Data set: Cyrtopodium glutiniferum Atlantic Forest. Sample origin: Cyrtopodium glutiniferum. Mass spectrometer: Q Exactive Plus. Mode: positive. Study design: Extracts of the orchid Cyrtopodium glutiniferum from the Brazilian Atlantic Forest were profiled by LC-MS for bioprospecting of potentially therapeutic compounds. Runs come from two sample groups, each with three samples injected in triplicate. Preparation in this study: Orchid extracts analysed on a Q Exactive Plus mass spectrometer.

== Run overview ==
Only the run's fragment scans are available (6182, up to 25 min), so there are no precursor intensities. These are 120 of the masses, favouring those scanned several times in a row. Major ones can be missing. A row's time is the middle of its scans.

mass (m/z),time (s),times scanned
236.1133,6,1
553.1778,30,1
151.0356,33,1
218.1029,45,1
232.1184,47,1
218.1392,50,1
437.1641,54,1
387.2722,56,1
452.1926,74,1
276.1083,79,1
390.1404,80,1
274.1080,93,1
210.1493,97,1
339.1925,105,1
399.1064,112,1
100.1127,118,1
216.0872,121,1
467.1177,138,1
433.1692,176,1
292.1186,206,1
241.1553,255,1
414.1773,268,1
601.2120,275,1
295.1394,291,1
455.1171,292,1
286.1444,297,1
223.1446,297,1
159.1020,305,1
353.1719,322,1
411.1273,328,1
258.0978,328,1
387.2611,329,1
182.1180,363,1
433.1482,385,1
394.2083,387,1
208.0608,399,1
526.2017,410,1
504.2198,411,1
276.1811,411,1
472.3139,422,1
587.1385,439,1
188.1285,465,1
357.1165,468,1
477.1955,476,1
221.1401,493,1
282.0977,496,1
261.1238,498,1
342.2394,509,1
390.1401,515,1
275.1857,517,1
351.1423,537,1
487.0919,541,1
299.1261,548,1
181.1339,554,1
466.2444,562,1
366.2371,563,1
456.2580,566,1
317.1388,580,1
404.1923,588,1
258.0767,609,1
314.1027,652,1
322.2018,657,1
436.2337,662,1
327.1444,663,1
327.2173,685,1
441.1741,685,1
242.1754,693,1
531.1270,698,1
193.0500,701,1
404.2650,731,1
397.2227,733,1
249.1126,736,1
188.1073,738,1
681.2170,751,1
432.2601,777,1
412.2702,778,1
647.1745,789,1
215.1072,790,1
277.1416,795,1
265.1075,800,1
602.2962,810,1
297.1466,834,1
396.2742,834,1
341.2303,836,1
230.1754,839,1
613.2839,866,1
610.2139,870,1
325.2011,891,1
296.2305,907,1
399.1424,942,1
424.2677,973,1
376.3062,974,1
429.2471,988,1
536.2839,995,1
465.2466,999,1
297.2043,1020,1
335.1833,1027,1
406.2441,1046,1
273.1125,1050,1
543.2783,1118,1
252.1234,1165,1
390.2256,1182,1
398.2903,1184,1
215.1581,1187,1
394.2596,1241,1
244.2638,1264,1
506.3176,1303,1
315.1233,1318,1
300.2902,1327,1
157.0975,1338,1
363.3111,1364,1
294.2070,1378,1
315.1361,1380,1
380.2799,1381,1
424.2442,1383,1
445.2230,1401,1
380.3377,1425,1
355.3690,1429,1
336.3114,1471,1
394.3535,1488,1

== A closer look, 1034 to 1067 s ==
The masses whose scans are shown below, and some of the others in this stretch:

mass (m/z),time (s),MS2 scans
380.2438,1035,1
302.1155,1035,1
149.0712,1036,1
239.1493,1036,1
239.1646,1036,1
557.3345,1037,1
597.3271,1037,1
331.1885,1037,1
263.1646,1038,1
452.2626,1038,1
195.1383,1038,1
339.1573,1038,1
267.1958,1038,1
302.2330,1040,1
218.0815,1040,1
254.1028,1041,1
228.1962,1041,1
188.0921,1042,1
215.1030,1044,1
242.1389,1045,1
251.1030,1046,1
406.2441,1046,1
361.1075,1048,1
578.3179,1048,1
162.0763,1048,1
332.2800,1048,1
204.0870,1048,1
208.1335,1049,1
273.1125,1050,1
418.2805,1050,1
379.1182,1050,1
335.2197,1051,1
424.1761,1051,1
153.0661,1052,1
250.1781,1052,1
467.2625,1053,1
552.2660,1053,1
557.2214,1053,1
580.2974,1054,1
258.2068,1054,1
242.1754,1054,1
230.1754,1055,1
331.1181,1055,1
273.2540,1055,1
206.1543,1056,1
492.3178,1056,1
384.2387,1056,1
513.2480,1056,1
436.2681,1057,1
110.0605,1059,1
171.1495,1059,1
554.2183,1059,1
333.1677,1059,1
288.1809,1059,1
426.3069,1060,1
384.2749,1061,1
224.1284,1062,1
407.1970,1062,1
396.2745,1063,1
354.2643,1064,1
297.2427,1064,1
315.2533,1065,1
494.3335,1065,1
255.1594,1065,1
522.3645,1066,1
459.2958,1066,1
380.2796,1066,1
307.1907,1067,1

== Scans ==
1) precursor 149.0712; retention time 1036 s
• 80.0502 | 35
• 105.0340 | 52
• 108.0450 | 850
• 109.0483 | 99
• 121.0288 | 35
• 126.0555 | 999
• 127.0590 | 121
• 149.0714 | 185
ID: Ion formula C8H9N2O+; adduct and structure open.

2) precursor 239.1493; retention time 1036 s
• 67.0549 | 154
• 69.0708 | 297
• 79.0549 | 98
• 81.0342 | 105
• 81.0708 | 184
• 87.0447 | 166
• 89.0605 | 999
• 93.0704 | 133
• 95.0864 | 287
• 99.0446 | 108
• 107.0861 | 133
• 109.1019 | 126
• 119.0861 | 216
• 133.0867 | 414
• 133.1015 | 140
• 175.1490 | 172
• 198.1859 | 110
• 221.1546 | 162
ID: Ion formula probably C10H23O6+. May be an in-source fragment. Estimated probability 0.84.
Peak formulas, by exact mass: 133.0867 = C6H13O3+ (loss of C4H10O3) | 119.0861 = C9H11+ | 109.1019 = C8H13+ | 107.0861 = C8H11+ | 99.0446 = C5H7O2+ | 95.0864 = C7H11+ | 93.0704 = C7H9+ | 89.0605 = C4H9O2+ (loss of C6H14O4) | 87.0447 = C4H7O2+ | 81.0708 = C6H9+ | 81.0342 = C5H5O+ | 79.0549 = C6H7+ | 69.0708 = C5H9+ | 67.0549 = C5H7+

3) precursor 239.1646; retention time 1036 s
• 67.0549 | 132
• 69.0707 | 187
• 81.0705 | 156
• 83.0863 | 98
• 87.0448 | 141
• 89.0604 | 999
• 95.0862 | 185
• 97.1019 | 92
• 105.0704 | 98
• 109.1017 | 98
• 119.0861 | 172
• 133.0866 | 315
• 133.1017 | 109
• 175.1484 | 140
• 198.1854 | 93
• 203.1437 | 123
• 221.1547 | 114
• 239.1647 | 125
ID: Ion formula C14H23O3+; adduct and structure open. Estimated probability 1.00.
Peak formulas, by exact mass: 239.1647 = C14H23O3+ (precursor) | 221.1547 = C14H21O2+ (loss of H2O) | 203.1437 = C14H19O+ (loss of 2 H2O) | 175.1484 = C13H19+ (loss of CH2O2 + H2O) | 133.1017 = C10H13+ (loss of C4H10O3) | 119.0861 = C9H11+ (loss of C5H12O3) | 109.1017 = C8H13+ (loss of C6H10O3) | 105.0704 = C8H9+ (loss of C6H14O3) | 97.1019 = C7H13+ (loss of C7H10O3) | 95.0862 = C7H11+ (loss of C7H12O3) | 87.0448 = C4H7O2+ (loss of C10H16O) | 83.0863 = C6H11+ (loss of C8H12O3) | 81.0705 = C6H9+ (loss of C8H14O3) | 69.0707 = C5H9+ (loss of C9H14O3) | 67.0549 = C5H7+ (loss of C9H16O3)

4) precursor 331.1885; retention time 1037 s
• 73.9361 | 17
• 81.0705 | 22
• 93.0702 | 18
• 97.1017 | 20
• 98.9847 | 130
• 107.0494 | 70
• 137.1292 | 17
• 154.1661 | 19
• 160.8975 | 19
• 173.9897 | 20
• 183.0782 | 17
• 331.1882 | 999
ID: Ion formula probably C18H28NaO4+. Estimated probability 0.86.
Peak formulas, by exact mass: 331.1882 = C18H28NaO4+ (precursor) | 183.0782 = C11H12NaO+ (loss of C7H16O3) | 107.0494 = C7H7O+ | 97.1017 = C7H13+ | 93.0702 = C7H9+ | 81.0705 = C6H9+

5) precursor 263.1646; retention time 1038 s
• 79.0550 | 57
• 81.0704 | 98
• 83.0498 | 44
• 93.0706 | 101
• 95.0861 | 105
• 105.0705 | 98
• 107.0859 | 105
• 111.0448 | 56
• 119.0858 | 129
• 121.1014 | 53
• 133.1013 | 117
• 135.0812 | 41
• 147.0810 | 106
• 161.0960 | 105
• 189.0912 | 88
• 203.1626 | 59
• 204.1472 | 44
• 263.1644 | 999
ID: Ion formula C16H23O3+; adduct and structure open. Estimated probability 1.00.
Peak formulas, by exact mass: 263.1644 = C16H23O3+ (precursor) | 189.0912 = C12H13O2+ (loss of C4H10O) | 161.0960 = C11H13O+ (loss of C5H10O2) | 147.0810 = C10H11O+ (loss of C6H12O2) | 135.0812 = C9H11O+ (loss of C7H12O2) | 133.1013 = C10H13+ (loss of C6H10O3) | 121.1014 = C9H13+ (loss of C7H10O3) | 119.0858 = C9H11+ (loss of C7H12O3) | 111.0448 = C6H7O2+ (loss of C10H16O) | 107.0859 = C8H11+ (loss of C8H12O3) | 105.0705 = C8H9+ (loss of C8H14O3) | 95.0861 = C7H11+ (loss of C9H12O3) | 93.0706 = C7H9+ (loss of C9H14O3) | 83.0498 = C5H7O+ (loss of C11H16O2) | 81.0704 = C6H9+ (loss of C10H14O3) | 79.0550 = C6H7+ (loss of C10H16O3)

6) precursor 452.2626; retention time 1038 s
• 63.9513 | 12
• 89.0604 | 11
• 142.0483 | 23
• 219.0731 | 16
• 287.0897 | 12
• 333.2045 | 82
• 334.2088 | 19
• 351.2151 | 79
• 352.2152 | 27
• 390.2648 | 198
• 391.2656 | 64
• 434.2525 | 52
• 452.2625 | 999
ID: Ion C22H39NNaO7+, likely [M+Na]+ of C22H39NO7; structure open. Estimated probability 0.98.
Peak formulas, by exact mass: 452.2625 = C22H39NNaO7+ (precursor) | 434.2525 = C22H37NNaO6+ (loss of H2O) | 390.2648 = C21H37NNaO4+ (loss of CH2O3) | 351.2151 = C18H32NaO5+ (loss of C4H7NO2) | 333.2045 = C18H30NaO4+ (loss of C4H9NO3) | 142.0483 = C4H9NNaO3+ | 89.0604 = C4H9O2+

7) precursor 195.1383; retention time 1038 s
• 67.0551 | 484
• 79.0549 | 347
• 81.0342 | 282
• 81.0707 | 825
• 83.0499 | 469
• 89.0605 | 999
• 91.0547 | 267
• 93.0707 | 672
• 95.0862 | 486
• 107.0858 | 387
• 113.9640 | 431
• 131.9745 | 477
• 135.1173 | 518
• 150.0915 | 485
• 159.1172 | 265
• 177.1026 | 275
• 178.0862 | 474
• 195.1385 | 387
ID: Ion formula C12H19O2+; adduct and structure open. Estimated probability 1.00.
Peak formulas, by exact mass: 195.1385 = C12H19O2+ (precursor) | 159.1172 = C12H15+ (loss of 2 H2O) | 135.1173 = C10H15+ (loss of C2H4O2) | 107.0858 = C8H11+ (loss of C4H8O2) | 95.0862 = C7H11+ (loss of C5H8O2) | 93.0707 = C7H9+ (loss of C5H10O2) | 91.0547 = C7H7+ (loss of C5H12O2) | 83.0499 = C5H7O+ (loss of C7H12O) | 81.0707 = C6H9+ (loss of C6H10O2) | 81.0342 = C5H5O+ (loss of C7H14O) | 79.0549 = C6H7+ (loss of C6H12O2) | 67.0551 = C5H7+ (loss of C7H12O2)

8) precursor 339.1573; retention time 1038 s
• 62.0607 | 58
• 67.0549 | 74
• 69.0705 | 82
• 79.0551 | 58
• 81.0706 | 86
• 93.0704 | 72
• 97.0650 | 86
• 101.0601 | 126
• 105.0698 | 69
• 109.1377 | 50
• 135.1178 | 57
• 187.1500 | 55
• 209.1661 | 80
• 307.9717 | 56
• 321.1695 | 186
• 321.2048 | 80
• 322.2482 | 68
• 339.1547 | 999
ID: Small ions: 135.1178 C10H15+, 101.0601 C5H9O2+, 97.0650 C6H9O+, 93.0704 C7H9+, 81.0706 C6H9+, 79.0551 C6H7+, 69.0705 C5H9+, 67.0549 C5H7+, 62.0607 C2H8NO+.

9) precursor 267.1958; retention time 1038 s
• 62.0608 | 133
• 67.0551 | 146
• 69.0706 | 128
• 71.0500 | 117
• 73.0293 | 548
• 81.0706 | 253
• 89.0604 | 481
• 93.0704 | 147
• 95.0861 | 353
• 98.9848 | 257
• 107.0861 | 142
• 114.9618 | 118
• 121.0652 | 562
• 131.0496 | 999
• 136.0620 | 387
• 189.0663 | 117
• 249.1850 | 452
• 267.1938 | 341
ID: Ion formula C16H27O3+; adduct and structure open. Estimated probability 1.00.
Peak formulas, by exact mass: 267.1938 = C16H27O3+ (precursor) | 131.0496 = C9H7O+ | 121.0652 = C8H9O+ (loss of C8H18O2) | 107.0861 = C8H11+ (loss of C8H16O3) | 95.0861 = C7H11+ (loss of C9H16O3) | 93.0704 = C7H9+ (loss of C9H18O3) | 81.0706 = C6H9+ (loss of C10H18O3) | 73.0293 = C3H5O2+ (loss of C13H22O) | 71.0500 = C4H7O+ (loss of C12H20O2) | 69.0706 = C5H9+ (loss of C11H18O3) | 67.0551 = C5H7+

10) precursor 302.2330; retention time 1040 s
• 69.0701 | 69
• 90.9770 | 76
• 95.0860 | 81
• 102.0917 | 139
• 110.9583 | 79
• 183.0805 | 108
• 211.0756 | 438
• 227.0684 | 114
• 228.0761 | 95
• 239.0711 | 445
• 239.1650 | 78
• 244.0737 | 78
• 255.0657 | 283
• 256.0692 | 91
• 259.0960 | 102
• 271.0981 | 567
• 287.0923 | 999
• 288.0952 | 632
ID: Small ions: 102.0917 C5H12NO+, 95.0860 C7H11+, 69.0701 C5H9+.

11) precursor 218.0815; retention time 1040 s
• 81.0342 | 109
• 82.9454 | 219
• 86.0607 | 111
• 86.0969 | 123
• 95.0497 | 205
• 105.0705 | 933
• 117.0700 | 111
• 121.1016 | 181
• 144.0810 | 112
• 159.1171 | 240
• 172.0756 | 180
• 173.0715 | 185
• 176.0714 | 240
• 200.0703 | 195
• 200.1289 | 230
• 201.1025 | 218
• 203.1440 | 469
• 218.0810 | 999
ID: Ion C12H12NO3+, likely [M+H]+ of C12H11NO3; structure open. Estimated probability 0.81.
Peak formulas, by exact mass: 218.0810 = C12H12NO3+ (precursor) | 176.0714 = C10H10NO2+ (loss of C2H2O) | 172.0756 = C11H10NO+ (loss of CH2O2) | 144.0810 = C10H10N+ (loss of C2H2O3) | 117.0700 = C9H9+ (loss of C3H3NO3) | 105.0705 = C8H9+ (loss of C4H3NO3) | 95.0497 = C6H7O+ (loss of C6H5NO2) | 86.0607 = C4H8NO+ (loss of C8H4O2) | 81.0342 = C5H5O+ (loss of C7H7NO2)

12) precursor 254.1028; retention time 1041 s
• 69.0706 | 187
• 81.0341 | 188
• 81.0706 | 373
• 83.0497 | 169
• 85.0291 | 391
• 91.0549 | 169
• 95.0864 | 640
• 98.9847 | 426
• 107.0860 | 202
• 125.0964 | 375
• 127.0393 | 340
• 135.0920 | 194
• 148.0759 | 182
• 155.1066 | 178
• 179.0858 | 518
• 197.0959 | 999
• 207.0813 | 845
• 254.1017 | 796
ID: Small ions: 135.0920 C8H11N2+, 127.0393 C6H7O3+, 125.0964 C8H13O+, 107.0860 C8H11+, 95.0864 C7H11+, 91.0549 C7H7+, 85.0291 C4H5O2+, 83.0497 C5H7O+, 81.0706 C6H9+, 81.0341 C5H5O+, 69.0706 C5H9+. Possible markers: 91.0549 (benzyl or tropylium).

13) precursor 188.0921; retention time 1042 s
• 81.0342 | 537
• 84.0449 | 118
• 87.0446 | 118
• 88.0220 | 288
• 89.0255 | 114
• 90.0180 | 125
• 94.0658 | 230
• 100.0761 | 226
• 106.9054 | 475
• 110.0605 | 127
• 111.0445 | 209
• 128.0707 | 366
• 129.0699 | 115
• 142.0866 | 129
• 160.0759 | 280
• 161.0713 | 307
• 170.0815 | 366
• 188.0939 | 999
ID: Ion formula C8H14NO4+; adduct and structure open. Estimated probability 0.98.
Peak formulas, by exact mass: 188.0939 = C8H14NO4+ (precursor) | 170.0815 = C8H12NO3+ (loss of H2O) | 142.0866 = C7H12NO2+ (loss of CH2O2) | 128.0707 = C6H10NO2+ (loss of C2H4O2) | 111.0445 = C6H7O2+ (loss of C2H7NO2) | 110.0605 = C6H8NO+ (loss of C2H6O3) | 100.0761 = C5H10NO+ (loss of C3H4O3) | 94.0658 = C6H8N+ (loss of C2H6O4) | 87.0446 = C4H7O2+ (loss of C4H7NO2) | 84.0449 = C4H6NO+ (loss of C4H8O3) | 81.0342 = C5H5O+ (loss of C3H9NO3)

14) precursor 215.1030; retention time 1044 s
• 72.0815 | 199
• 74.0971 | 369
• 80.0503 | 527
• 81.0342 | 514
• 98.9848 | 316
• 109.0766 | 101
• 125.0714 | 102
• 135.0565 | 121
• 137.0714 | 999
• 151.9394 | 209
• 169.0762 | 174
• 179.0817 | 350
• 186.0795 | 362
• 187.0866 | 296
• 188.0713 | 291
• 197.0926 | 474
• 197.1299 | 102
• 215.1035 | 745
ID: Ion C9H15N2O4+, likely [M+H]+ of C9H14N2O4; structure open. Estimated probability 0.98. Likely class: Diazines.
Possible structures for C9H14N2O4 [M+H]+ (probability): 1-(5-methylpyrazin-2-yl)butane-1,2,3,4-tetrol, Cc1cnc(C(O)C(O)C(O)CO)cn1: 7% | 1-(6-methylpyrazin-2-yl)butane-1,2,3,4-tetrol, Cc1cncc(C(O)C(O)C(O)CO)n1: 7% | none of these: 86%
Peak formulas, by exact mass: 215.1035 = C9H15N2O4+ (precursor) | 197.0926 = C9H13N2O3+ (loss of H2O) | 179.0817 = C9H11N2O2+ (loss of 2 H2O) | 137.0714 = C7H9N2O+ (loss of C2H6O3) | 135.0565 = C7H7N2O+ | 125.0714 = C6H9N2O+ (loss of C3H6O3) | 109.0766 = C6H9N2+ (loss of C3H6O4) | 81.0342 = C5H5O+ (loss of C4H10N2O3) | 80.0503 = C5H6N+ (loss of C4H9NO4) | 74.0971 = C4H12N+ (loss of C5H3NO4) | 72.0815 = C4H10N+ (loss of C5H5NO4)

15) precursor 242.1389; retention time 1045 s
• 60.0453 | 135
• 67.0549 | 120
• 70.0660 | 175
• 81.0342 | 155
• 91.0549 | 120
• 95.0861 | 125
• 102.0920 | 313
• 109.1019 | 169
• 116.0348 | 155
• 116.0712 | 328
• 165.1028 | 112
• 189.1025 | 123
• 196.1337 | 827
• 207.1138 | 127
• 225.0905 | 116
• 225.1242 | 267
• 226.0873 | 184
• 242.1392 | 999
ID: Ion C12H20NO4+, likely [M+H]+ of C12H19NO4; structure open. Estimated probability 0.76.
Peak formulas, by exact mass: 242.1392 = C12H20NO4+ (precursor) | 196.1337 = C11H18NO2+ (loss of CH2O2) | 116.0712 = C5H10NO2+ (loss of C7H10O2) | 116.0348 = C4H6NO3+ (loss of C8H14O) | 109.1019 = C8H13+ (loss of C4H7NO4) | 102.0920 = C5H12NO+ (loss of C7H8O3) | 95.0861 = C7H11+ (loss of C5H9NO4) | 91.0549 = C7H7+ (loss of C5H13NO4) | 81.0342 = C5H5O+ (loss of C7H15NO3) | 70.0660 = C4H8N+ (loss of C8H12O4) | 67.0549 = C5H7+ (loss of C7H13NO4) | 60.0453 = C2H6NO+ (loss of C10H14O3)

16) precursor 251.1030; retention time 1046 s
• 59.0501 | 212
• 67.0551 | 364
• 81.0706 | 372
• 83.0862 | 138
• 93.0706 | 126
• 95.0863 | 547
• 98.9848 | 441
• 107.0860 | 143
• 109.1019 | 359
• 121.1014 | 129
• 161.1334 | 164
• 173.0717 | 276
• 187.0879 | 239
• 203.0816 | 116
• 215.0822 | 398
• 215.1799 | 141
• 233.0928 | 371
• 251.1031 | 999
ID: Ion formula C12H15N2O4+; adduct and structure open. Another ion of the same compound would help confirm this. Estimated probability 0.94.
Peak formulas, by exact mass: 251.1031 = C12H15N2O4+ (precursor) | 233.0928 = C12H13N2O3+ (loss of H2O) | 215.0822 = C12H11N2O2+ (loss of 2 H2O) | 187.0879 = C11H11N2O+ (loss of CH2O2 + H2O) | 173.0717 = C10H9N2O+ (loss of C2H6O3) | 121.1014 = C9H13+ (loss of C3H2N2O4) | 109.1019 = C8H13+ (loss of C4H2N2O4) | 107.0860 = C8H11+ (loss of C4H4N2O4) | 95.0863 = C7H11+ (loss of C5H4N2O4) | 93.0706 = C7H9+ (loss of C5H6N2O4) | 83.0862 = C6H11+ (loss of C6H4N2O4) | 81.0706 = C6H9+ (loss of C6H6N2O4) | 67.0551 = C5H7+ (loss of C7H8N2O4) | 59.0501 = C3H7O+ (loss of C9H8N2O3)

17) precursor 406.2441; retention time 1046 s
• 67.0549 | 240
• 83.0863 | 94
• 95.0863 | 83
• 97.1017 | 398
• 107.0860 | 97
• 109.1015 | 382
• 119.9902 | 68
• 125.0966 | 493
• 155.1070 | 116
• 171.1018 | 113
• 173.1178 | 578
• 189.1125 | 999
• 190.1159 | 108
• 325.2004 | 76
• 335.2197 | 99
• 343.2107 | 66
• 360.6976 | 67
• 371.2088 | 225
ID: Ion C19H36NO8+, likely [M+NH4]+ of C19H32O8; structure open. Estimated probability 0.95.
Possible structures for C19H32O8 [M+NH4]+ (probability): 9-(8-carboxyoctanoyloxymethoxy)-9-oxononanoic acid, O=C(O)CCCCCCCC(=O)OCOC(=O)CCCCCCCC(=O)O: 20% | O=C(O)CCCCCCCC(=O)OC(CCCCCCCC(=O)O)C(=O)O (in silico): 3% | none of these: 77%
Peak formulas, by exact mass: 371.2088 = C19H31O7+ (loss of H2O + NH3) | 189.1125 = C9H17O4+ | 173.1178 = C9H17O3+ | 171.1018 = C9H15O3+ | 155.1070 = C9H15O2+ | 125.0966 = C8H13O+ | 109.1015 = C8H13+ | 107.0860 = C8H11+ | 97.1017 = C7H13+ | 95.0863 = C7H11+ | 83.0863 = C6H11+ | 67.0549 = C5H7+

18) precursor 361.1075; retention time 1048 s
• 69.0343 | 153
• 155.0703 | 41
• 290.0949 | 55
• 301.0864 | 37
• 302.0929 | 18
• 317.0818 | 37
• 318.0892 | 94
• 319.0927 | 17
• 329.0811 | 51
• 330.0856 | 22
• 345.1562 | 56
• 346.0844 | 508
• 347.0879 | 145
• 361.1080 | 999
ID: Ion formula C22H17O5+; adduct and structure open. Estimated probability 0.98.
Possible structures for C22H16O5 [M+H]+ (probability): latinone, COC1=CC(=O)c2cc(-c3ccccc3)c3cc(O)c(OC)cc3c2C1=O: 12% | COc1ccc(C=C2c3cccc(O)c3C(=O)c3c(O)cccc32)cc1O: 4% | none of these: 84%
Peak formulas, by exact mass: 361.1080 = C22H17O5+ (precursor) | 346.0844 = C21H14O5+• | 317.0818 = C20H13O4+ (loss of C2H4O) | 290.0949 = C19H14O3+• | 69.0343 = C4H5O+

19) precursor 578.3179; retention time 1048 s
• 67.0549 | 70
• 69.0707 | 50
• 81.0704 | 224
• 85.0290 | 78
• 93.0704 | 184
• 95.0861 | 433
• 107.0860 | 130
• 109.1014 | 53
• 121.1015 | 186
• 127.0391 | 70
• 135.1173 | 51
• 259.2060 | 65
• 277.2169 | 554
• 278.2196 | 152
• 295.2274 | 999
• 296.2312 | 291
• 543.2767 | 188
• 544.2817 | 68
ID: Ion C27H48NO12+, likely [M+NH4]+ of C27H44O12; structure open. Estimated probability 0.94.
Peak formulas, by exact mass: 295.2274 = C18H31O3+ | 277.2169 = C18H29O2+ | 135.1173 = C10H15+ | 127.0391 = C6H7O3+ | 121.1015 = C9H13+ | 109.1014 = C8H13+ | 107.0860 = C8H11+ | 95.0861 = C7H11+ | 93.0704 = C7H9+ | 85.0290 = C4H5O2+ | 81.0704 = C6H9+ | 69.0707 = C5H9+ | 67.0549 = C5H7+

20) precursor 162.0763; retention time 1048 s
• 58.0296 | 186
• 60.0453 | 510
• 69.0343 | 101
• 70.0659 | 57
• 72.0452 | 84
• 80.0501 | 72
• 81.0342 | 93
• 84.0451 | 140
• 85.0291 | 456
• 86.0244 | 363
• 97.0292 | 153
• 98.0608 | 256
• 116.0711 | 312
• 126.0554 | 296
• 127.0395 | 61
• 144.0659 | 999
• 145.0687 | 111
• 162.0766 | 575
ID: Ion formula C6H12NO4+; adduct and structure open. Estimated probability 1.00.
Possible structures (probability): 2-amino-3,4,5,6-tetrahydroxyhexanal, NC(C=O)C(O)C(O)C(O)CO as [M+H-H2O]+: 11% | Glucosamine, NC1C(O)OC(CO)C(O)C1O as [M+H-H2O]+: 5% | 3-amino-2,3-dideoxy-scyllo-inosose, NC1CC(=O)C(O)C(O)C1O as [M+H]+: 3% | none of these: 81%
Peak formulas, by exact mass: 162.0766 = C6H12NO4+ (precursor) | 144.0659 = C6H10NO3+ (loss of H2O) | 127.0395 = C6H7O3+ (loss of H2O + NH3) | 126.0554 = C6H8NO2+ (loss of 2 H2O) | 116.0711 = C5H10NO2+ (loss of CH2O2) | 98.0608 = C5H8NO+ (loss of CH2O2 + H2O) | 97.0292 = C5H5O2+ | 86.0244 = C3H4NO2+ (loss of C3H8O2) | 85.0291 = C4H5O2+ (loss of C2H7NO2) | 84.0451 = C4H6NO+ (loss of C2H6O3) | 81.0342 = C5H5O+ | 80.0501 = C5H6N+ | 72.0452 = C3H6NO+ (loss of C3H6O3) | 70.0659 = C4H8N+ (loss of C2H4O4) | 69.0343 = C4H5O+ (loss of C2H7NO3) | 60.0453 = C2H6NO+ (loss of C4H6O3) | 58.0296 = C2H4NO+ (loss of C4H8O3)

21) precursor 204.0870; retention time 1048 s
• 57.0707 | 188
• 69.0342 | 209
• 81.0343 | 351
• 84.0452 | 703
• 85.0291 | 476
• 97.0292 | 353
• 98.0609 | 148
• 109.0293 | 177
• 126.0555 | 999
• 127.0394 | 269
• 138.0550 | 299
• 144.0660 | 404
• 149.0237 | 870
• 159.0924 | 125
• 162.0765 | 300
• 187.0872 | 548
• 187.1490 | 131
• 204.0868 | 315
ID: Ion formula C8H14NO5+; adduct and structure open. Estimated probability 0.99.
Possible structures (probability): N-Acetyl-glucopyranosylamine, CC(=O)NC1OC(CO)C(O)C(O)C1O as [M+H-H2O]+: 26% | CC1=NC2C(O1)OC(CO)C(O)C2O as [M+H]+: 9% | CC(=O)OC1C(N)OC(CO)C(O)C1O as [M+H-H2O]+: 5% | OCC1OC2OCC=NC2C(O)C1O as [M+H]+: 3% | none of these: 57%
Peak formulas, by exact mass: 204.0868 = C8H14NO5+ (precursor) | 162.0765 = C6H12NO4+ (loss of C2H2O) | 144.0660 = C6H10NO3+ (loss of C2H4O2) | 138.0550 = C7H8NO2+ | 127.0394 = C6H7O3+ (loss of C2H7NO2) | 126.0555 = C6H8NO2+ (loss of C2H6O3) | 109.0293 = C6H5O2+ | 98.0609 = C5H8NO+ (loss of C3H6O4) | 97.0292 = C5H5O2+ (loss of C3H9NO3) | 85.0291 = C4H5O2+ (loss of C4H9NO3) | 84.0452 = C4H6NO+ (loss of C4H8O4) | 81.0343 = C5H5O+ (loss of C3H9NO4) | 69.0342 = C4H5O+ (loss of C4H9NO4) | 57.0707 = C4H9+ (loss of C4H5NO5)

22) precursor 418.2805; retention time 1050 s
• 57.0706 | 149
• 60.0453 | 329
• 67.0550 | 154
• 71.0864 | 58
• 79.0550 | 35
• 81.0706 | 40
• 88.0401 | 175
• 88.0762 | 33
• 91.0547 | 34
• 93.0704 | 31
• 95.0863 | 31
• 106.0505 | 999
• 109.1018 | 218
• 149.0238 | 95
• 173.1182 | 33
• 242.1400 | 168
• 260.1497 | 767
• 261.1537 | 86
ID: Ion C21H40NO7+, likely [M+H]+ of C21H39NO7; structure open. Estimated probability 0.98. Likely class: Carboxylic acids and derivatives.
Possible structures for C21H39NO7 [M+H]+ (probability): CCCCCCCCC1OOC(CCCCCCCC(=O)NC(CO)C(=O)O)O1 (in silico): 8% | O=C(O)C(CO)N(C(=O)CCCCCCCCO)C(=O)CCCCCCCCO (in silico): 3% | none of these: 89%
Peak formulas, by exact mass: 260.1497 = C12H22NO5+ (loss of C9H18O2) | 242.1400 = C12H20NO4+ (loss of C9H20O3) | 149.0238 = C8H5O3+ | 109.1018 = C8H13+ | 106.0505 = C3H8NO3+ | 88.0401 = C3H6NO2+ | 81.0706 = C6H9+ | 71.0864 = C5H11+ | 67.0550 = C5H7+ | 60.0453 = C2H6NO+ | 57.0706 = C4H9+

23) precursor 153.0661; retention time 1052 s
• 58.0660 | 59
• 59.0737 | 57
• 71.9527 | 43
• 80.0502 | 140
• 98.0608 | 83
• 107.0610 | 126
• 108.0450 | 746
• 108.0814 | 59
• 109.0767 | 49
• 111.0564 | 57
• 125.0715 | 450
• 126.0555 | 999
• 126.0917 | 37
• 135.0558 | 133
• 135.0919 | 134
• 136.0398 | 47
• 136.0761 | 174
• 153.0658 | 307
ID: Ion formula C7H9N2O2+; adduct and structure open. Estimated probability 0.99.
Peak formulas, by exact mass: 153.0658 = C7H9N2O2+ (precursor) | 136.0398 = C7H6NO2+ (loss of NH3) | 135.0558 = C7H7N2O+ (loss of H2O) | 126.0555 = C6H8NO2+ (loss of HCN) | 125.0715 = C6H9N2O+ (loss of CO) | 111.0564 = C5H7N2O+ (loss of C2H2O) | 109.0767 = C6H9N2+ (loss of CO2) | 108.0450 = C6H6NO+ (loss of CH3NO) | 107.0610 = C6H7N2+ (loss of CH2O2) | 98.0608 = C5H8NO+ (loss of C2HNO) | 80.0502 = C5H6N+ (loss of C2H3NO2)

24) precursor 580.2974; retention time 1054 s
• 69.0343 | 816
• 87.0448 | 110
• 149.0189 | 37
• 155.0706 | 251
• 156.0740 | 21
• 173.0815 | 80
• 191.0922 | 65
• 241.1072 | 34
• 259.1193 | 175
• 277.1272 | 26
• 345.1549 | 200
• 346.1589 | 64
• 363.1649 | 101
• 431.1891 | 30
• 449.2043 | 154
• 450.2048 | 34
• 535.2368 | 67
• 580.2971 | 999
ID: Ion C26H46NO13+, likely [M+NH4]+ of C26H42O13; structure open. Estimated probability 0.92. Likely class: Carboxylic acids and derivatives.
Possible structures for C26H42O13 [M+NH4]+ (probability): CCOC(=O)CC(C)OC(=O)CC(C)OC(=O)CC(C)OC(=O)CC(C)OC(=O)CC(C)OC(=O)CC(C)O (in silico): 22% | none of these: 78%
Peak formulas, by exact mass: 580.2971 = C26H46NO13+ (precursor) | 449.2043 = C20H33O11+ (loss of C6H13NO2) | 259.1193 = C12H19O6+ | 191.0922 = C8H15O5+ | 173.0815 = C8H13O4+ | 155.0706 = C8H11O3+ | 87.0448 = C4H7O2+ | 69.0343 = C4H5O+

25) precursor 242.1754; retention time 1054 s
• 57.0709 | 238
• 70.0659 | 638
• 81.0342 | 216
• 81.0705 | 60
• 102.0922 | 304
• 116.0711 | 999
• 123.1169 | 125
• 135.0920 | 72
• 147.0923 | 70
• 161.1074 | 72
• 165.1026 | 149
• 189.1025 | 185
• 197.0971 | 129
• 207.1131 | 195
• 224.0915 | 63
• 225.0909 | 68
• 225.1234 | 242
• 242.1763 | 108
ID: Ion C13H24NO3+, likely [M+H]+ of C13H23NO3; structure open. Estimated probability 0.98. Likely class: Carboxylic acids and derivatives.
Possible structures for C13H23NO3 [M+H]+ (probability): 1-octanoylpyrrolidine-2-carboxylic acid, CCCCCCCC(=O)N1CCCC1C(=O)O: 10% | none of these: 90%
Peak formulas, by exact mass: 242.1763 = C13H24NO3+ (precursor) | 123.1169 = C9H15+ (loss of C4H9NO3) | 116.0711 = C5H10NO2+ (loss of C8H14O) | 102.0922 = C5H12NO+ (loss of C8H12O2) | 81.0705 = C6H9+ (loss of C7H15NO3) | 81.0342 = C5H5O+ (loss of C8H19NO2) | 70.0659 = C4H8N+ (loss of C9H16O3) | 57.0709 = C4H9+ (loss of C9H15NO3)

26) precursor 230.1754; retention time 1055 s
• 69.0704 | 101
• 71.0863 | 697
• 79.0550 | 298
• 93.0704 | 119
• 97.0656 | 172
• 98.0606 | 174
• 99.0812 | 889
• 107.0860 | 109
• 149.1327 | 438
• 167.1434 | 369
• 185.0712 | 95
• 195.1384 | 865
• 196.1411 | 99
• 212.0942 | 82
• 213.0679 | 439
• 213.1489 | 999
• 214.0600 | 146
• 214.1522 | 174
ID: Ion C12H24NO3+, likely [M+NH4]+ of C12H20O3; structure open. Estimated probability 1.00.
Possible structures for C12H20O3 [M+NH4]+ (probability): CCCCCC(=O)CCC1CCC(=O)O1 (in silico): 7% | Dihydrojasmonic Acid, CCCCCC1C(=O)CCC1CC(=O)O: 5% | none of these: 88%
Peak formulas, by exact mass: 213.1489 = C12H21O3+ (loss of NH3) | 195.1384 = C12H19O2+ (loss of H2O + NH3) | 167.1434 = C11H19O+ (loss of CH5NO2) | 149.1327 = C11H17+ | 107.0860 = C8H11+ | 99.0812 = C6H11O+ (loss of C6H13NO2) | 97.0656 = C6H9O+ (loss of C6H15NO2) | 93.0704 = C7H9+ | 79.0550 = C6H7+ | 71.0863 = C5H11+ (loss of C7H13NO3) | 69.0704 = C5H9+ (loss of C7H15NO3)

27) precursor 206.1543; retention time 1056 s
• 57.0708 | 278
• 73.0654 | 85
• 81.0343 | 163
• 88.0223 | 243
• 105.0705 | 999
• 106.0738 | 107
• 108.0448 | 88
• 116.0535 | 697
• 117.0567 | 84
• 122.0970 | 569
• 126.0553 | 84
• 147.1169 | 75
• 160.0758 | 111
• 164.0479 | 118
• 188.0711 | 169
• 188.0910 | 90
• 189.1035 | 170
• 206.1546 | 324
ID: Ion C13H20NO+, likely [M+H]+ of C13H19NO; structure open. Estimated probability 0.99.
Peak formulas, by exact mass: 206.1546 = C13H20NO+ (precursor) | 147.1169 = C11H15+ (loss of C2H5NO) | 122.0970 = C8H12N+ (loss of C5H8O) | 108.0448 = C6H6NO+ (loss of C7H14) | 105.0705 = C8H9+ (loss of C5H11NO) | 81.0343 = C5H5O+ (loss of C8H15N) | 73.0654 = C4H9O+ (loss of C9H11N) | 57.0708 = C4H9+ (loss of C9H11NO)

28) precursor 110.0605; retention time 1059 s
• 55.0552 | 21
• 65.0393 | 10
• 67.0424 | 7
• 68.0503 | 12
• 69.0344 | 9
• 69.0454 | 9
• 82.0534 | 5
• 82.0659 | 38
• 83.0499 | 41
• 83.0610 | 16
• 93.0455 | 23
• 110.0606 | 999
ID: Ion formula C6H8NO+; adduct and structure open. Estimated probability 0.95.
Peak formulas, by exact mass: 110.0606 = C6H8NO+ (precursor) | 83.0499 = C5H7O+ (loss of HCN) | 82.0659 = C5H8N+ (loss of CO) | 69.0344 = C4H5O+ (loss of C2H3N) | 68.0503 = C4H6N+ (loss of C2H2O) | 65.0393 = C5H5+ (loss of CH3NO) | 55.0552 = C4H7+ (loss of C2HNO)

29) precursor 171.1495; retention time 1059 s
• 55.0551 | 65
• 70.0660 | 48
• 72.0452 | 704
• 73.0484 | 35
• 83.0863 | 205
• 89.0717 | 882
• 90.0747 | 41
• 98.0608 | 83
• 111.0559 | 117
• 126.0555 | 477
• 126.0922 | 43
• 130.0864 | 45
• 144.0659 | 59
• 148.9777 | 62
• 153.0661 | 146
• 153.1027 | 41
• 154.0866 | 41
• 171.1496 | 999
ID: Ion C9H19N2O+, likely [M+H]+ of C9H18N2O; structure open. Estimated probability 0.95.
Possible structures for C9H18N2O [M+H]+ (probability): 3-Cyclohexyl-1,1-dimethylurea, CN(C)C(=O)NC1CCCCC1: 20% | none of these: 80%
Peak formulas, by exact mass: 171.1496 = C9H19N2O+ (precursor) | 126.0922 = C7H12NO+ (loss of C2H7N) | 98.0608 = C5H8NO+ (loss of C4H11N) | 89.0717 = C3H9N2O+ (loss of C6H10) | 83.0863 = C6H11+ (loss of C3H8N2O) | 72.0452 = C3H6NO+ (loss of C6H13N) | 70.0660 = C4H8N+ (loss of C5H11NO) | 55.0551 = C4H7+ (loss of C5H12N2O)

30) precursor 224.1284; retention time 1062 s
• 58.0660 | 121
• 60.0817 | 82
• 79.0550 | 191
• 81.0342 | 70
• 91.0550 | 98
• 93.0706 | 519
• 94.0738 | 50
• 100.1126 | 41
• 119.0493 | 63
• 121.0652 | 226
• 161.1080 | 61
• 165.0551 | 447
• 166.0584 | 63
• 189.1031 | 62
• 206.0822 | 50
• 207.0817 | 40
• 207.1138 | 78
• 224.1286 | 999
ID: Ion formula C12H18NO3+; adduct and structure open. Estimated probability 1.00.
Possible structures for C12H18NO3 [M]+ (probability): tyrosine betaine, C[N+](C)(C)C(Cc1ccc(O)cc1)C(=O)O: 10% | C[N+](C)(C)CC(OC(=O)O)c1ccccc1 (in silico): 5% | none of these: 85%
Peak formulas, by exact mass: 224.1286 = C12H18NO3+ (precursor) | 165.0551 = C9H9O3+ (loss of C3H9N) | 121.0652 = C8H9O+ (loss of C4H9NO2) | 119.0493 = C8H7O+ (loss of C4H11NO2) | 100.1126 = C6H14N+ (loss of C6H4O3) | 93.0706 = C7H9+ (loss of C5H9NO3) | 91.0550 = C7H7+ (loss of C5H11NO3) | 81.0342 = C5H5O+ (loss of C7H13NO2) | 79.0550 = C6H7+ (loss of C6H11NO3) | 60.0817 = C3H10N+ (loss of C9H8O3) | 58.0660 = C3H8N+ (loss of C9H10O3)

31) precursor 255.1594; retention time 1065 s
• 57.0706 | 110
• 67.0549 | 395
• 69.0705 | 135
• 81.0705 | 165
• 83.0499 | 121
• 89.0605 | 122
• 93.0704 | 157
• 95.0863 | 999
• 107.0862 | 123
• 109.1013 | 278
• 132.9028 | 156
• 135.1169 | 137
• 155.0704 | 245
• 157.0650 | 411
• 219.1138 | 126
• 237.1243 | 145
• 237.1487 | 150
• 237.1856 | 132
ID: Ion C14H23O4+, likely [M+H]+ of C14H22O4; structure open. Estimated probability 0.85.
Peak formulas, by exact mass: 157.0650 = C11H9O+ | 155.0704 = C8H11O3+ (loss of C6H12O) | 135.1169 = C10H15+ (loss of C4H8O4) | 109.1013 = C8H13+ (loss of C6H10O4) | 107.0862 = C8H11+ (loss of C6H12O4) | 95.0863 = C7H11+ (loss of C7H12O4) | 93.0704 = C7H9+ (loss of C7H14O4) | 83.0499 = C5H7O+ (loss of C9H16O3) | 81.0705 = C6H9+ (loss of C8H14O4) | 69.0705 = C5H9+ (loss of C9H14O4) | 67.0549 = C5H7+ (loss of C9H16O4) | 57.0706 = C4H9+ (loss of C10H14O4)

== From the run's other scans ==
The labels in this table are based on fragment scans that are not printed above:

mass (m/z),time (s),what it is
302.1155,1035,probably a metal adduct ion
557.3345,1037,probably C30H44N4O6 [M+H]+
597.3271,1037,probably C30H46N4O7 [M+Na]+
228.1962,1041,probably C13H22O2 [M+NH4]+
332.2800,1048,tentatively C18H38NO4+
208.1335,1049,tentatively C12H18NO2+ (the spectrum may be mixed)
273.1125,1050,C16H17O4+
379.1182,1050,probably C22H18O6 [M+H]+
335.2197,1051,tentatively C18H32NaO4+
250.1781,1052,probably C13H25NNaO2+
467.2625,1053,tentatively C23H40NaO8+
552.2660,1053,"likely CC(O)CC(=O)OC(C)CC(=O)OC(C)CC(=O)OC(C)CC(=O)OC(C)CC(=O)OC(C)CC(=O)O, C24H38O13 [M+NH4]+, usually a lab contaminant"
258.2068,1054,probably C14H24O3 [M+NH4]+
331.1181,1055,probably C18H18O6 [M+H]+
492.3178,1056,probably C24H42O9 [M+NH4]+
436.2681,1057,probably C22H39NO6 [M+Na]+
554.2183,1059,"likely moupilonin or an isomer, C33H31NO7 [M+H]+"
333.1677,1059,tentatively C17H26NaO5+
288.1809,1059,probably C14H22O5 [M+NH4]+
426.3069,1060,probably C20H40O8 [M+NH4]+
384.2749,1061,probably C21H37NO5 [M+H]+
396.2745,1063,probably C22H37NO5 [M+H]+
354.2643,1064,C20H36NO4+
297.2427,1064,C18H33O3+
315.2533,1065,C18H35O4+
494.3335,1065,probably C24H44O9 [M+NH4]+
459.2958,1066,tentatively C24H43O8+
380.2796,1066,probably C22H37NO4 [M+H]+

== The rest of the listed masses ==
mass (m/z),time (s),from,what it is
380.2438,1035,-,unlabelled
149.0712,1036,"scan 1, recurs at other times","probably C8H9N2O+ (perhaps background, or a peak's tail)"
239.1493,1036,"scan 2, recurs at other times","tentatively C10H23O6+ (perhaps background, or a peak's tail)"
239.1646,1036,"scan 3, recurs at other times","C14H23O3+ (perhaps background, or a peak's tail)"
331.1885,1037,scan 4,tentatively C18H28NaO4+
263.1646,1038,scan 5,C16H23O3+
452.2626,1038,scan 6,probably C22H39NO7 [M+Na]+
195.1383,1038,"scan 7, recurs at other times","C12H19O2+ (perhaps background, or a peak's tail)"
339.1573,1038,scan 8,unlabelled
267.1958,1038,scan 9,C16H27O3+
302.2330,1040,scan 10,unlabelled
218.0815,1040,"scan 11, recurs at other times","probably C12H11NO3 [M+H]+ (perhaps background, or a peak's tail)"
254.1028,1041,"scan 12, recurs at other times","unlabelled (perhaps background, or a peak's tail)"
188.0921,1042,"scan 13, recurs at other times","C8H14NO4+ (perhaps background, or a peak's tail)"
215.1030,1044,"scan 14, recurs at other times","probably C9H14N2O4 [M+H]+ (perhaps background, or a peak's tail)"
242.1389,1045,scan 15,probably C12H19NO4 [M+H]+
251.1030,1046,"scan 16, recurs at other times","probably C12H15N2O4+ (perhaps background, or a peak's tail)"
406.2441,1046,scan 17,probably C19H32O8 [M+NH4]+
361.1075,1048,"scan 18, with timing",probably [M+H-H2O]+ of the molecule that gives 379.1182 (C22H18O6)
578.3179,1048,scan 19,probably C27H44O12 [M+NH4]+
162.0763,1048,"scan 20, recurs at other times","C6H12NO4+ (perhaps background, or a peak's tail)"
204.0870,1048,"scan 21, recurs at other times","C8H14NO5+ (perhaps background, or a peak's tail)"
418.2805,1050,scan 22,probably C21H39NO7 [M+H]+
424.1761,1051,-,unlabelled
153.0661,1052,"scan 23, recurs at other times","C7H9N2O2+ (perhaps background, or a peak's tail)"
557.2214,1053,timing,"probably [M+Na]+ of the molecule that gives 552.2660 (C24H38O13), usually a lab contaminant"
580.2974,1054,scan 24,probably C26H42O13 [M+NH4]+
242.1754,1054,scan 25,probably C13H23NO3 [M+H]+
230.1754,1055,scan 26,probably C12H20O3 [M+NH4]+
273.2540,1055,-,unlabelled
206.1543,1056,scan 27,probably C13H19NO [M+H]+
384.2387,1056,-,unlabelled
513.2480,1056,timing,probably [M+K]+ of the molecule that gives 492.3178 (C24H42O9)
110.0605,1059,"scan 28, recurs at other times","C6H8NO+ (perhaps background, or a peak's tail)"
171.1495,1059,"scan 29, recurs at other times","probably C9H18N2O [M+H]+ (perhaps background, or a peak's tail)"
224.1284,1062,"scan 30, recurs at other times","C12H18NO3+ (perhaps background, or a peak's tail)"
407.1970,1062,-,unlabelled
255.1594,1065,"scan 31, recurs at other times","probably C14H22O4 [M+H]+ (perhaps background, or a peak's tail)"
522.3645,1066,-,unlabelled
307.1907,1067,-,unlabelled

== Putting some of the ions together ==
- At 1050 s, 2 masses probably come from one molecule, C22H18O6: 379.1182 [M+H]+ and 361.1075 [M+H-H2O]+.
- At 1053 s, 2 masses probably come from one molecule, likely CC(O)CC(=O)OC(C)CC(=O)OC(C)CC(=O)OC(C)CC(=O)OC(C)CC(=O)OC(C)CC(=O)O (C24H38O13), usually a lab contaminant: 552.2660 [M+NH4]+ and 557.2214 [M+Na]+.
- At 1056 s, 2 masses probably come from one molecule, C24H42O9: 492.3178 [M+NH4]+ and 513.2480 [M+K]+.